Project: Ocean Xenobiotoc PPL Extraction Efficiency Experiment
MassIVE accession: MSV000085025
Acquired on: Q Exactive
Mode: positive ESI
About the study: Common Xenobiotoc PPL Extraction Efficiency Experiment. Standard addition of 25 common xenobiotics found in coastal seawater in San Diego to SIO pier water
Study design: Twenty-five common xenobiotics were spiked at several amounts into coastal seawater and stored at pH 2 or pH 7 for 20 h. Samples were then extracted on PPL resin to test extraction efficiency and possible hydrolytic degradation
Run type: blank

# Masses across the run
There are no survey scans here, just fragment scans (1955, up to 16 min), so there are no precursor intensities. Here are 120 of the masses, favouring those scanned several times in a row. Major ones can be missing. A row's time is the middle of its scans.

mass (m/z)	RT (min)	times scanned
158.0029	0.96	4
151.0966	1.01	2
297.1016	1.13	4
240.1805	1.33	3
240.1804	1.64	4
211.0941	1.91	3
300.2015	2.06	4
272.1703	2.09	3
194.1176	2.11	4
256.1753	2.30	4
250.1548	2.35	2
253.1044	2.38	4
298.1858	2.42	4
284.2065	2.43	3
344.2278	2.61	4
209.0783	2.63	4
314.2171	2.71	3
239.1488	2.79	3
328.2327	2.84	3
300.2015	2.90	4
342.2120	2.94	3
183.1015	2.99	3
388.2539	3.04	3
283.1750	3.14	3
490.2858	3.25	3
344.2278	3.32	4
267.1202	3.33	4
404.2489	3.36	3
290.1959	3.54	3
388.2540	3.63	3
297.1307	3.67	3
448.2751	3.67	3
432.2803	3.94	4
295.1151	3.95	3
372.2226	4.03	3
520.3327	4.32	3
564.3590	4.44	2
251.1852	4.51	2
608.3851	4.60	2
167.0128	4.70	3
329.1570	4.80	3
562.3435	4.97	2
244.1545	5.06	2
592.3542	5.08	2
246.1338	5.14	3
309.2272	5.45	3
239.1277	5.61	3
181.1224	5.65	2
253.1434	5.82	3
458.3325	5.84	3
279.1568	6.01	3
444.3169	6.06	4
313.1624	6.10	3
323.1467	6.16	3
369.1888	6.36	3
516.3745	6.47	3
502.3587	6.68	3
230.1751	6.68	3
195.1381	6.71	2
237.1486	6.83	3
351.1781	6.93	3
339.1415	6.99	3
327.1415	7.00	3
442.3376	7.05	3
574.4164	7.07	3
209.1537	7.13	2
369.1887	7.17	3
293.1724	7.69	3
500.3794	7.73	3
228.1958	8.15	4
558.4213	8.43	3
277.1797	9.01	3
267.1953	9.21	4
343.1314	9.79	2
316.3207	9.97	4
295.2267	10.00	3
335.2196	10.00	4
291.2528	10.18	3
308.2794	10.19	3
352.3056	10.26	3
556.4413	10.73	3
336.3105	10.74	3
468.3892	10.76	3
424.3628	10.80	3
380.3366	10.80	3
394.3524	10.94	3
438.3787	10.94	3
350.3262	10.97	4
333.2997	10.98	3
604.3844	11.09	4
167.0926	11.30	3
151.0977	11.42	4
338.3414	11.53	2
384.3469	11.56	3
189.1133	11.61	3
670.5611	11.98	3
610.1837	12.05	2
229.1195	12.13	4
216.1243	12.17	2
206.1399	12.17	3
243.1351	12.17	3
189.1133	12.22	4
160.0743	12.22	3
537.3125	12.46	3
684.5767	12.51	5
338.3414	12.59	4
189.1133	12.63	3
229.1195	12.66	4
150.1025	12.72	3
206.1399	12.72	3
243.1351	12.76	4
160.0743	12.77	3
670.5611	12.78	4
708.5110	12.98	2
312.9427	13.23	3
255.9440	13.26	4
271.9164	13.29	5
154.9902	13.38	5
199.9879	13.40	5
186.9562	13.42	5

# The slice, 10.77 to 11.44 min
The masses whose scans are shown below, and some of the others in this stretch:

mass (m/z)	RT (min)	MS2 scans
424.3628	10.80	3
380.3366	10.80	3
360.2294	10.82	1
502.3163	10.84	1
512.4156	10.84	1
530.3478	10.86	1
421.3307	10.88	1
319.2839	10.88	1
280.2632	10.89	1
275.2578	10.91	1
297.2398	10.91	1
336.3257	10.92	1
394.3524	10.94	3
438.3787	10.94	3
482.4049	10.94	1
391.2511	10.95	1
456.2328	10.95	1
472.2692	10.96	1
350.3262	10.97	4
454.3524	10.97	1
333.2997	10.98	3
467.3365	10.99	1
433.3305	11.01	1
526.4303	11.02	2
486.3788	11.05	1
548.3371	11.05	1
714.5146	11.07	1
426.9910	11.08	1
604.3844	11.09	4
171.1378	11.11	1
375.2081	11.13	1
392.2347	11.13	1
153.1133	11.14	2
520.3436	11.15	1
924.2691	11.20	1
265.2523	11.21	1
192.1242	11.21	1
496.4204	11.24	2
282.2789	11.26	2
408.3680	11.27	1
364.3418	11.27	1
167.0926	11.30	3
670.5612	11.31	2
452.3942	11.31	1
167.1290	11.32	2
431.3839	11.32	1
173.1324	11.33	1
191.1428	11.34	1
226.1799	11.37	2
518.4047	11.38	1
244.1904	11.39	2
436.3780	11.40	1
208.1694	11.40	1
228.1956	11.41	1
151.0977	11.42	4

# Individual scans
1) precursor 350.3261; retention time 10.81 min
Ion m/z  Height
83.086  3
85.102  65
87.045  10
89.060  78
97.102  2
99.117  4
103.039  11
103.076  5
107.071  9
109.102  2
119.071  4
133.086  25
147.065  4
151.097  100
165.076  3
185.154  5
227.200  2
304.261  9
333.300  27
Tentatively 2-[2-(2-tridecoxyethoxy)ethoxy]ethanol, CCCCCCCCCCCCCOCCOCCOCCO or a related isomer (C19H40O4, [M+NH4]+). Estimated probability 0.56. Class: Organooxygen compounds.
Fragment ions:
m/z 85.102 C6H13+
m/z 87.045 C4H7O2+
m/z 103.039 C4H7O3+
m/z 103.076 C5H11O2+
m/z 107.071 C4H11O3+
m/z 151.097 C6H15O4+
m/z 185.154 C11H21O2+
m/z 333.300 C19H41O4+

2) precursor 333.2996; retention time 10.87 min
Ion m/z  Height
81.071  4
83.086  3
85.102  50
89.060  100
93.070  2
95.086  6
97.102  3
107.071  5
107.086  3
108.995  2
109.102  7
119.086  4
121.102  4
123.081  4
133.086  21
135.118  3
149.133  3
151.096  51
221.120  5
Comes out with scan 1, and the two masses fit one molecule, C19H40O4, as [M+NH4]+ there and [M+H]+ here. So this ion is probably C19H41O4+.
Fragment ions:
m/z 85.102 C6H13+
m/z 95.086 C7H11+
m/z 107.071 C4H11O3+
m/z 109.102 C8H13+
m/z 119.086 C9H11+
m/z 151.096 C6H15O4+

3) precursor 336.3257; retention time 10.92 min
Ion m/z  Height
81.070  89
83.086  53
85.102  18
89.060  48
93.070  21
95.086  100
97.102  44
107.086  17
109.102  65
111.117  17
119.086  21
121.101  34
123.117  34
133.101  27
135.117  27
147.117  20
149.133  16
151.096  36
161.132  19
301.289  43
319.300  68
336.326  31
Likely formula C22H41NO ([M+H]+, ion C22H42NO+). Estimated probability 0.95.
Fragment ions:
m/z 81.070 C6H9+
m/z 83.086 C6H11+
m/z 85.102 C6H13+
m/z 93.070 C7H9+
m/z 95.086 C7H11+
m/z 97.102 C7H13+
m/z 107.086 C8H11+
m/z 109.102 C8H13+
m/z 111.117 C8H15+
m/z 119.086 C9H11+
m/z 121.101 C9H13+
m/z 123.117 C9H15+
m/z 133.101 C10H13+
m/z 135.117 C10H15+
m/z 147.117 C11H15+
m/z 149.133 C11H17+
m/z 161.132 C12H17+
m/z 301.289 C22H37+
m/z 319.300 C22H39O+
m/z 336.326 precursor

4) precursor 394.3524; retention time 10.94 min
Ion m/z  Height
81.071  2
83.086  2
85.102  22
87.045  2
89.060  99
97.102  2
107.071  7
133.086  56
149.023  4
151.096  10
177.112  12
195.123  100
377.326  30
Likely formula C21H44O5 ([M+NH4]+, ion C21H48NO5+). Estimated probability 0.96. Class: Organooxygen compounds.
Ranked candidates for C21H44O5 [M+NH4]+:
2-[2-[2-(2-tridecoxyethoxy)ethoxy]ethoxy]ethanol, CCCCCCCCCCCCCOCCOCCOCCOCCO: 0.13
2-[2-[2-(2-tridecan-7-yloxyethoxy)ethoxy]ethoxy]ethanol, CCCCCCC(CCCCCC)OCCOCCOCCOCCO: 0.06
CCCCCCCCCCCC(C)OCCOCCOCCOCCO (in silico): 0.04
other: 0.77
Fragment ions:
m/z 85.102 C6H13+
m/z 107.071 C4H11O3+
m/z 151.096 C6H15O4+
m/z 195.123 C8H19O5+
m/z 377.326 C21H45O5+

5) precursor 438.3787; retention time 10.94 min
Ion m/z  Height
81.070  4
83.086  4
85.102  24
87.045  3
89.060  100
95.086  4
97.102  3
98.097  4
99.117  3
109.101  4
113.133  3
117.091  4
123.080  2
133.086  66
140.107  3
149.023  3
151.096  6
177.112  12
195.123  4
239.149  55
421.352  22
Likely formula C23H48O6 ([M+NH4]+, ion C23H52NO6+). Estimated probability 0.97. Class: Organooxygen compounds.
Fragment ions:
m/z 85.102 C6H13+
m/z 95.086 C7H11+
m/z 109.101 C8H13+
m/z 117.091 C6H13O2+
m/z 151.096 C6H15O4+
m/z 239.149 C10H23O6+
m/z 421.352 C23H49O6+

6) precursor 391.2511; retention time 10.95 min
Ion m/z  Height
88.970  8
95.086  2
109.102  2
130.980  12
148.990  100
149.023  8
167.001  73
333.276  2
Likely formula C20H38O5S ([M+H]+, ion C20H39O5S+). Estimated probability 0.88.
Ranked candidates for C20H38O5S [M+H]+:
CCCCC(CC)COC(=O)CS(=O)CC(=O)OCC(CC)CCCC (in silico): 0.13
bis(2-ethylhexyl) 2-hydroxysulfanylbutanedioate, CCCCC(CC)COC(=O)CC(SO)C(=O)OCC(CC)CCCC: 0.04
other: 0.83
Fragment ions:
m/z 88.970 C2HO2S+
m/z 130.980 C4H3O3S+
m/z 148.990 C4H5O4S+
m/z 167.001 C4H7O5S+

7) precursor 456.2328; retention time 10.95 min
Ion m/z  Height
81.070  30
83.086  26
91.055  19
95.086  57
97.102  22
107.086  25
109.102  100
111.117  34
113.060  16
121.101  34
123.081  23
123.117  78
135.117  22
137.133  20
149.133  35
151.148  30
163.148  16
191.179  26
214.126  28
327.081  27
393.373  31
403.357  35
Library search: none. Ranked ion formulas (unconfirmed): C33H30NO+ 0.26. Fragments with one fitting formula: 151.148 C11H19+, 149.133 C11H17+, 137.133 C10H17+, 135.117 C10H15+, 123.117 C9H15+, 121.101 C9H13+, 113.060 C6H9O2+, 111.117 C8H15+, 109.102 C8H13+, 107.086 C8H11+, 97.102 C7H13+, 95.086 C7H11+, 91.055 C7H7+, 83.086 C6H11+, 81.070 C6H9+. Possible markers: 91.055 (benzyl or tropylium).

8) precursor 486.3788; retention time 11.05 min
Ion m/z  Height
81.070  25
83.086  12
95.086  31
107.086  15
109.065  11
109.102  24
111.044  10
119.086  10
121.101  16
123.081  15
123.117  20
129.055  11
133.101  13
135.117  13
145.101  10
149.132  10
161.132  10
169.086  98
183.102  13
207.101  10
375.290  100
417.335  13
Likely formula C27H48O6 ([M+NH4]+, ion C27H52NO6+). Estimated probability 0.98.
Fragment ions:
m/z 81.070 C6H9+
m/z 83.086 C6H11+
m/z 95.086 C7H11+
m/z 107.086 C8H11+
m/z 109.065 C7H9O+
m/z 109.102 C8H13+
m/z 111.044 C6H7O2+
m/z 119.086 C9H11+
m/z 121.101 C9H13+
m/z 123.117 C9H15+
m/z 129.055 C6H9O3+
m/z 133.101 C10H13+
m/z 135.117 C10H15+
m/z 145.101 C11H13+
m/z 149.132 C11H17+
m/z 161.132 C12H17+
m/z 169.086 C9H13O3+
m/z 183.102 C10H15O3+
m/z 375.290 C24H39O3+

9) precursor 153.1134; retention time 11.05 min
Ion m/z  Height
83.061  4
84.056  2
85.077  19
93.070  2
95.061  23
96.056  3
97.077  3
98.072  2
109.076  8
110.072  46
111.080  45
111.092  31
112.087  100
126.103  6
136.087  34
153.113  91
Ion formula C7H13N4+; adduct and structure open. Estimated probability 1.00.
Fragment ions:
m/z 85.077 C4H9N2+
m/z 95.061 C5H7N2+
m/z 109.076 C6H9N2+
m/z 110.072 C5H8N3+
m/z 111.092 C6H11N2+
m/z 112.087 C5H10N3+
m/z 126.103 C6H12N3+
m/z 136.087 C7H10N3+
m/z 153.113 precursor

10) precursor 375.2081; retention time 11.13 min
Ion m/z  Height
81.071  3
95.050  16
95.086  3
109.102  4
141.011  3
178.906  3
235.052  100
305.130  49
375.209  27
Likely formula C22H31O3P ([M+H]+, ion C22H32O3P+). Estimated probability 0.93. Class: Benzene and substituted derivatives.
Ranked candidates for C22H31O3P [M+H]+:
bis[4-(2-methylbutan-2-yl)phenyl] hydrogen phosphite, CCC(C)(C)c1ccc(OP(O)Oc2ccc(C(C)(C)CC)cc2)cc1: 0.18
bis(4-pentylphenyl) hydrogen phosphite, CCCCCc1ccc(OP(O)Oc2ccc(CCCCC)cc2)cc1: 0.03
other: 0.79
Fragment ions:
m/z 235.052 C12H12O3P+
m/z 305.130 C17H22O3P+
m/z 375.209 precursor

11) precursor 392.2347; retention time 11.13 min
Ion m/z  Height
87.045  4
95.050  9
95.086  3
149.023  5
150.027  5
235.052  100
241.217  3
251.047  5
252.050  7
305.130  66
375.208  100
Elutes with scan 10, and the two masses fit one molecule, C22H31O3P, as [M+H]+ there and [M+NH4]+ here. So this ion is probably C22H35NO3P+.
Fragment ions:
m/z 235.052 C12H12O3P+
m/z 305.130 C17H22O3P+
m/z 375.208 C22H32O3P+

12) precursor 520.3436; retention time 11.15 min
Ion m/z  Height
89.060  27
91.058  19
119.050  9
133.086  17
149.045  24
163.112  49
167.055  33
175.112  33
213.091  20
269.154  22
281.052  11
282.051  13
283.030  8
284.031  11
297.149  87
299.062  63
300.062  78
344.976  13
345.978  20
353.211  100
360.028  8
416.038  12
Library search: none. No formula scored well. Fragments with one fitting formula: 89.060 C4H9O2+. Possible markers: 89.060 (polyethylene glycol unit).

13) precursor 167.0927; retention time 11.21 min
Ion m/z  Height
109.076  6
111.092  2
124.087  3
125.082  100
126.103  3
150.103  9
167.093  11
Likely formula C7H10N4O ([M+H]+, ion C7H11N4O+). Estimated probability 0.94.
Ranked candidates for C7H10N4O [M+H]+:
CC(=O)Nc1nc(C)nc(C)n1 (in silico): 0.06
CC(=O)Nc1nnc(C)c(C)n1 (in silico): 0.05
N-[6-(methylamino)pyrimidin-4-yl]acetamide, CNc1cc(NC(C)=O)ncn1: 0.04
other: 0.85
Fragment ions:
m/z 109.076 C6H9N2+
m/z 125.082 C5H9N4+
m/z 167.093 precursor

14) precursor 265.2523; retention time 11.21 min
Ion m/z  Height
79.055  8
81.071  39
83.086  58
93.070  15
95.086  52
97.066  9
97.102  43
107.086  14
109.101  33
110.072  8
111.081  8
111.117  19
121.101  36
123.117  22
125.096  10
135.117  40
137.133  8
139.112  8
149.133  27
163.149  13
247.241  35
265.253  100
Ion formula C18H33O+; adduct and structure open. Estimated probability 1.00.
Fragment ions:
m/z 79.055 C6H7+
m/z 81.071 C6H9+
m/z 83.086 C6H11+
m/z 93.070 C7H9+
m/z 95.086 C7H11+
m/z 97.066 C6H9O+
m/z 97.102 C7H13+
m/z 107.086 C8H11+
m/z 109.101 C8H13+
m/z 111.081 C7H11O+
m/z 111.117 C8H15+
m/z 121.101 C9H13+
m/z 123.117 C9H15+
m/z 125.096 C8H13O+
m/z 135.117 C10H15+
m/z 137.133 C10H17+
m/z 139.112 C9H15O+
m/z 149.133 C11H17+
m/z 163.149 C12H19+
m/z 265.253 precursor

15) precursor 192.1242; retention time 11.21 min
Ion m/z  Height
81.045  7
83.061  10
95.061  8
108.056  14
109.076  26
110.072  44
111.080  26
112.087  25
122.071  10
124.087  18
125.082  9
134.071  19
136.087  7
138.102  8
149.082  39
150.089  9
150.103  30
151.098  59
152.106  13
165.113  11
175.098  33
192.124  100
Ion formula C9H14N5+; adduct and structure open. Estimated probability 1.00.
Fragment ions:
m/z 81.045 C4H5N2+
m/z 83.061 C4H7N2+
m/z 95.061 C5H7N2+
m/z 108.056 C5H6N3+
m/z 109.076 C6H9N2+
m/z 110.072 C5H8N3+
m/z 112.087 C5H10N3+
m/z 122.071 C6H8N3+
m/z 124.087 C6H10N3+
m/z 125.082 C5H9N4+
m/z 134.071 C7H8N3+
m/z 136.087 C7H10N3+
m/z 138.102 C7H12N3+
m/z 149.082 C7H9N4+
m/z 150.089 C7H10N4+•
m/z 150.103 C8H12N3+
m/z 151.098 C7H11N4+
m/z 152.106 C7H12N4+•
m/z 165.113 C8H13N4+
m/z 175.098 C9H11N4+
m/z 192.124 precursor

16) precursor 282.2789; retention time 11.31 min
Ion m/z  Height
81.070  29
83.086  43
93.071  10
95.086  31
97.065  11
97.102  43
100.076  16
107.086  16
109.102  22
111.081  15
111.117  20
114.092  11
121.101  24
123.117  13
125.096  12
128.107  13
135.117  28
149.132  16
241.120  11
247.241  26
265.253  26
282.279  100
C18H35NO, seen as [M+H]+: FA 18:1 amide. (fatty acid amide).
Fragment ions:
m/z 81.070 C6H9+
m/z 83.086 C6H11+
m/z 93.071 C7H9+
m/z 95.086 C7H11+
m/z 97.065 C6H9O+
m/z 97.102 C7H13+
m/z 100.076 C5H10NO+
m/z 107.086 C8H11+
m/z 109.102 C8H13+
m/z 111.081 C7H11O+
m/z 111.117 C8H15+
m/z 114.092 C6H12NO+
m/z 121.101 C9H13+
m/z 123.117 C9H15+
m/z 125.096 C8H13O+
m/z 128.107 C7H14NO+
m/z 135.117 C10H15+
m/z 149.132 C11H17+
m/z 265.253 C18H33O+
m/z 282.279 precursor

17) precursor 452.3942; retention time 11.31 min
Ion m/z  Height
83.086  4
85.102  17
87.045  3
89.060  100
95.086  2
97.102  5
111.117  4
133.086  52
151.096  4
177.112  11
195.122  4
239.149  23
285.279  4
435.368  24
Likely formula C24H50O6 ([M+NH4]+, ion C24H54NO6+). Estimated probability 0.97. Class: Organooxygen compounds.
Ranked candidates for C24H50O6 [M+NH4]+:
CCCCCCCCCCCCCCOCCOCCOCCOCCOCCO: 0.54
other: 0.46
Fragment ions:
m/z 83.086 C6H11+
m/z 85.102 C6H13+
m/z 97.102 C7H13+
m/z 111.117 C8H15+
m/z 151.096 C6H15O4+
m/z 435.368 C24H51O6+

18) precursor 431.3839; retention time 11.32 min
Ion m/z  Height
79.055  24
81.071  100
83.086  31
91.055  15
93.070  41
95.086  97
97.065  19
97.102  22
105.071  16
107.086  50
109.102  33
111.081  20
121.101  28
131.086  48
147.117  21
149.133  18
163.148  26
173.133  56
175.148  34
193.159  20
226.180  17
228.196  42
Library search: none. Ranked ion formulas (unconfirmed): C24H51N2O4+ 0.65. Under C24H51N2O4+: assigned product ions: 228.196 C13H26NO2+, 226.180 C13H24NO2+, 193.159 C13H21O+, 175.148 C13H19+, 173.133 C13H17+, 163.148 C12H19+, 149.133 C11H17+, 147.117 C11H15+, 131.086 C10H11+, 121.101 C9H13+, 111.081 C7H11O+, 109.102 C8H13+, 107.086 C8H11+, 105.071 C8H9+, 97.102 C7H13+, 97.065 C6H9O+, 95.086 C7H11+, 93.070 C7H9+, 91.055 C7H7+, 83.086 C6H11+, 81.071 C6H9+, 79.055 C6H7+.

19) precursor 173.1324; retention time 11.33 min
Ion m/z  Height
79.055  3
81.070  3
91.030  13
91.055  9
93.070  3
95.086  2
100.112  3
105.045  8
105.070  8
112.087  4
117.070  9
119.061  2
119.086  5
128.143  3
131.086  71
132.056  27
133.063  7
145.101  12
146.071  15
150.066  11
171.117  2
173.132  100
Best ion formula, uncertain: C13H17+. Estimated probability 0.87.
Fragment ions:
m/z 79.055 C6H7+
m/z 81.070 C6H9+
m/z 91.055 C7H7+
m/z 93.070 C7H9+
m/z 105.070 C8H9+
m/z 117.070 C9H9+
m/z 119.086 C9H11+
m/z 131.086 C10H11+
m/z 145.101 C11H13+
m/z 173.132 precursor

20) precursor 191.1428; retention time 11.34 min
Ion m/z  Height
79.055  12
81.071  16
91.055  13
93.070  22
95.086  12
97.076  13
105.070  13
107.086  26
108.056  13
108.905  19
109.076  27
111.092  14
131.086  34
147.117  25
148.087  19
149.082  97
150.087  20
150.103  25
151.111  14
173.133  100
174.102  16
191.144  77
Ion formula C13H19O+; adduct and structure open.

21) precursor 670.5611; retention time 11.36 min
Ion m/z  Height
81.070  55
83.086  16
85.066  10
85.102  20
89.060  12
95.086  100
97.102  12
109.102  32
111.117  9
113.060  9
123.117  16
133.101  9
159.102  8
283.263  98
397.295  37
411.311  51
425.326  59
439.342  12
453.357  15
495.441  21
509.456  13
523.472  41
Best ion formula, uncertain: C39H76NO7+.
Fragment ions:
m/z 81.070 C6H9+
m/z 83.086 C6H11+
m/z 85.066 C5H9O+
m/z 85.102 C6H13+
m/z 95.086 C7H11+
m/z 97.102 C7H13+
m/z 109.102 C8H13+
m/z 111.117 C8H15+
m/z 113.060 C6H9O2+
m/z 123.117 C9H15+
m/z 133.101 C10H13+
m/z 159.102 C8H15O3+
m/z 283.263 C18H35O2+
m/z 397.295 C23H41O5+
m/z 411.311 C24H43O5+
m/z 425.326 C25H45O5+
m/z 439.342 C26H47O5+
m/z 453.357 C27H49O5+
m/z 495.441 C31H59O4+
m/z 509.456 C32H61O4+
m/z 523.472 C33H63O4+

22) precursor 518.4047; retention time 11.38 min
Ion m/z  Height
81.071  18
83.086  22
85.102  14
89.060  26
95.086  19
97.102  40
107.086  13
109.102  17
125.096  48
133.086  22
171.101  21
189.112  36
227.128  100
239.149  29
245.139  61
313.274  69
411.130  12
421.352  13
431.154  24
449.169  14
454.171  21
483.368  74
Best ion formula, uncertain: C28H56NO7+.
Fragment ions:
m/z 81.071 C6H9+
m/z 83.086 C6H11+
m/z 85.102 C6H13+
m/z 95.086 C7H11+
m/z 97.102 C7H13+
m/z 107.086 C8H11+
m/z 109.102 C8H13+
m/z 125.096 C8H13O+
m/z 171.101 C9H15O3+
m/z 189.112 C9H17O4+
m/z 227.128 C12H19O4+
m/z 239.149 C10H23O6+
m/z 245.139 C12H21O5+
m/z 313.274 C19H37O3+
m/z 421.352 C23H49O6+
m/z 483.368 C28H51O6+

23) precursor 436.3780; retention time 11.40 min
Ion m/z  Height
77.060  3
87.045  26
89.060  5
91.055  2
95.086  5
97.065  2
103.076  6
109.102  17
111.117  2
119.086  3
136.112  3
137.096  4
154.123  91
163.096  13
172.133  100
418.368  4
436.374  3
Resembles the [M+H]+ spectrum of FA 18:1 amide of gamma-aminobutyric acid (m/z 368.3159); the precursor differs by +C5H8. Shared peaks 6, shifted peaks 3. That gives C27H49NO3 ([M+H]+). Treat the relationship as a lead only.
Fragment ions:
m/z 87.045 C4H7O2+
m/z 95.086 C7H11+
m/z 109.102 C8H13+
m/z 137.096 C9H13O+
m/z 154.123 C9H16NO+
m/z 172.133 C9H18NO2+

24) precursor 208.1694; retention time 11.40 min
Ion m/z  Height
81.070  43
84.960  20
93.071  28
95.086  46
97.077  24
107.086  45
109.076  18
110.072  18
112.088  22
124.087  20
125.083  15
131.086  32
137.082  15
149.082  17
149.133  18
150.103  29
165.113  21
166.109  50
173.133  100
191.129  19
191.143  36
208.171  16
Best ion formula, uncertain: C13H22NO+. Estimated probability 0.90.
Fragment ions:
m/z 81.070 C6H9+
m/z 93.071 C7H9+
m/z 95.086 C7H11+
m/z 107.086 C8H11+
m/z 131.086 C10H11+
m/z 149.133 C11H17+
m/z 173.133 C13H17+
m/z 191.143 C13H19O+
m/z 208.171 precursor

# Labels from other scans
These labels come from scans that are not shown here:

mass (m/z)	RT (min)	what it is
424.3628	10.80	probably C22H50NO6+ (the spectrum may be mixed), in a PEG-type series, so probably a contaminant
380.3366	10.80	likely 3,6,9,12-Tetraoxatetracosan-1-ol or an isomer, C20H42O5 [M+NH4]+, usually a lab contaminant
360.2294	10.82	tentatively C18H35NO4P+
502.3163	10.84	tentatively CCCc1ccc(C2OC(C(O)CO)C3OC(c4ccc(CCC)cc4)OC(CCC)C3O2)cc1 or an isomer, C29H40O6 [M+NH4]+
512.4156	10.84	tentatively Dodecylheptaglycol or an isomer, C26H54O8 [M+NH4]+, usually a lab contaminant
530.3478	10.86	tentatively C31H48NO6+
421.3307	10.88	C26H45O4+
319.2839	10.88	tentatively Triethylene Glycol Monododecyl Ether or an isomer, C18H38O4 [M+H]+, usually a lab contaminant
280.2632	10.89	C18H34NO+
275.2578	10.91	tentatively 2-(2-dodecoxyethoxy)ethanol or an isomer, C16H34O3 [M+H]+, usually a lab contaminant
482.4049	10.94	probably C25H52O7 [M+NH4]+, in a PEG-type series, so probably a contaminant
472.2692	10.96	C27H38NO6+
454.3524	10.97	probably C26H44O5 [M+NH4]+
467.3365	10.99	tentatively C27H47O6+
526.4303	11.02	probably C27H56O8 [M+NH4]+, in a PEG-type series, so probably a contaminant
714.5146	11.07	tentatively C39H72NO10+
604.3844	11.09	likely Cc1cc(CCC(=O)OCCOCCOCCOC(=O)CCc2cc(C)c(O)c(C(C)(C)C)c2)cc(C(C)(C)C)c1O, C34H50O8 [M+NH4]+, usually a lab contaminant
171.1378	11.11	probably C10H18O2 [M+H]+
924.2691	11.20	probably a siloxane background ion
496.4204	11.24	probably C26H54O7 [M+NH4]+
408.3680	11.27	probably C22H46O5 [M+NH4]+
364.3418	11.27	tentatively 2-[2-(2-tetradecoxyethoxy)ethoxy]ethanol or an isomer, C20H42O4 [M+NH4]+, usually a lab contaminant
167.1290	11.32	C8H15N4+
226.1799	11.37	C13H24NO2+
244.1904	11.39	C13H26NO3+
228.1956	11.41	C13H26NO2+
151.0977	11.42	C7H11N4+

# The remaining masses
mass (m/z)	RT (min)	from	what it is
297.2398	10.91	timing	probably [M+Na]+ of the molecule that gives 275.2578 (tentatively 2-(2-dodecoxyethoxy)ethanol or an isomer), usually a lab contaminant
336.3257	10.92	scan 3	probably C22H41NO [M+H]+
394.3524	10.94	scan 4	probably C21H44O5 [M+NH4]+, in a PEG-type series, so probably a contaminant
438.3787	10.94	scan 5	probably C23H48O6 [M+NH4]+, in a PEG-type series, so probably a contaminant
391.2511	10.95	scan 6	probably C20H38O5S [M+H]+
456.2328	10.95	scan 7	unassigned
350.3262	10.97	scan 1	tentatively 2-[2-(2-tridecoxyethoxy)ethoxy]ethanol or an isomer, C19H40O4 [M+NH4]+, usually a lab contaminant
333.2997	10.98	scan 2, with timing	probably [M+H]+ of the molecule that gives 350.3262 (tentatively 2-[2-(2-tridecoxyethoxy)ethoxy]ethanol or an isomer), usually a lab contaminant
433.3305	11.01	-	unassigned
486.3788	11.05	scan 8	probably C27H48O6 [M+NH4]+
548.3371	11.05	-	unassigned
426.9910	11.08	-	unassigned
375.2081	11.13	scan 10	probably C22H31O3P [M+H]+
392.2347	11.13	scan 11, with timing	probably [M+NH4]+ of the molecule that gives 375.2081 (C22H31O3P)
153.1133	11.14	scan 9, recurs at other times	C7H13N4+ (perhaps background, or a peak's tail)
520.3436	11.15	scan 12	unassigned
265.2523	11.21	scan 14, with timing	probably [M+H-NH3]+ of the molecule that gives 282.2789 (putatively FA 18:1 amide), usually a lab contaminant
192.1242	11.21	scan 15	C9H14N5+
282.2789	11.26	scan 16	putatively FA 18:1 amide, C18H35NO [M+H]+, usually a lab contaminant
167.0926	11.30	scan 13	probably C7H10N4O [M+H]+
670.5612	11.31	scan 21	tentatively C39H76NO7+
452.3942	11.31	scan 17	probably C24H50O6 [M+NH4]+
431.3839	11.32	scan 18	unassigned
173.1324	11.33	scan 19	tentatively C13H17+
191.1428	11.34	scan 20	probably C13H19O+
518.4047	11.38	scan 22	tentatively C28H56NO7+
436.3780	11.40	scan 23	probably C27H49NO3 [M+H]+
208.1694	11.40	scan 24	tentatively C13H22NO+

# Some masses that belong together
- At 10.91 min, 2 masses probably come from one molecule, tentatively 2-(2-dodecoxyethoxy)ethanol or an isomer (C16H34O3), usually a lab contaminant: 275.2578 [M+H]+ and 297.2398 [M+Na]+.
- At 10.97 min, 2 masses probably come from one molecule, tentatively 2-[2-(2-tridecoxyethoxy)ethoxy]ethanol or an isomer (C19H40O4), usually a lab contaminant: 350.3262 [M+NH4]+ and 333.2997 [M+H]+.
- At 11.13 min, 2 masses probably come from one molecule, C22H31O3P: 375.2081 [M+H]+ and 392.2347 [M+NH4]+.
- At 11.26 min, 2 masses probably come from one molecule, putatively FA 18:1 amide (C18H35NO), usually a lab contaminant: 282.2789 [M+H]+ and 265.2523 [M+H-NH3]+.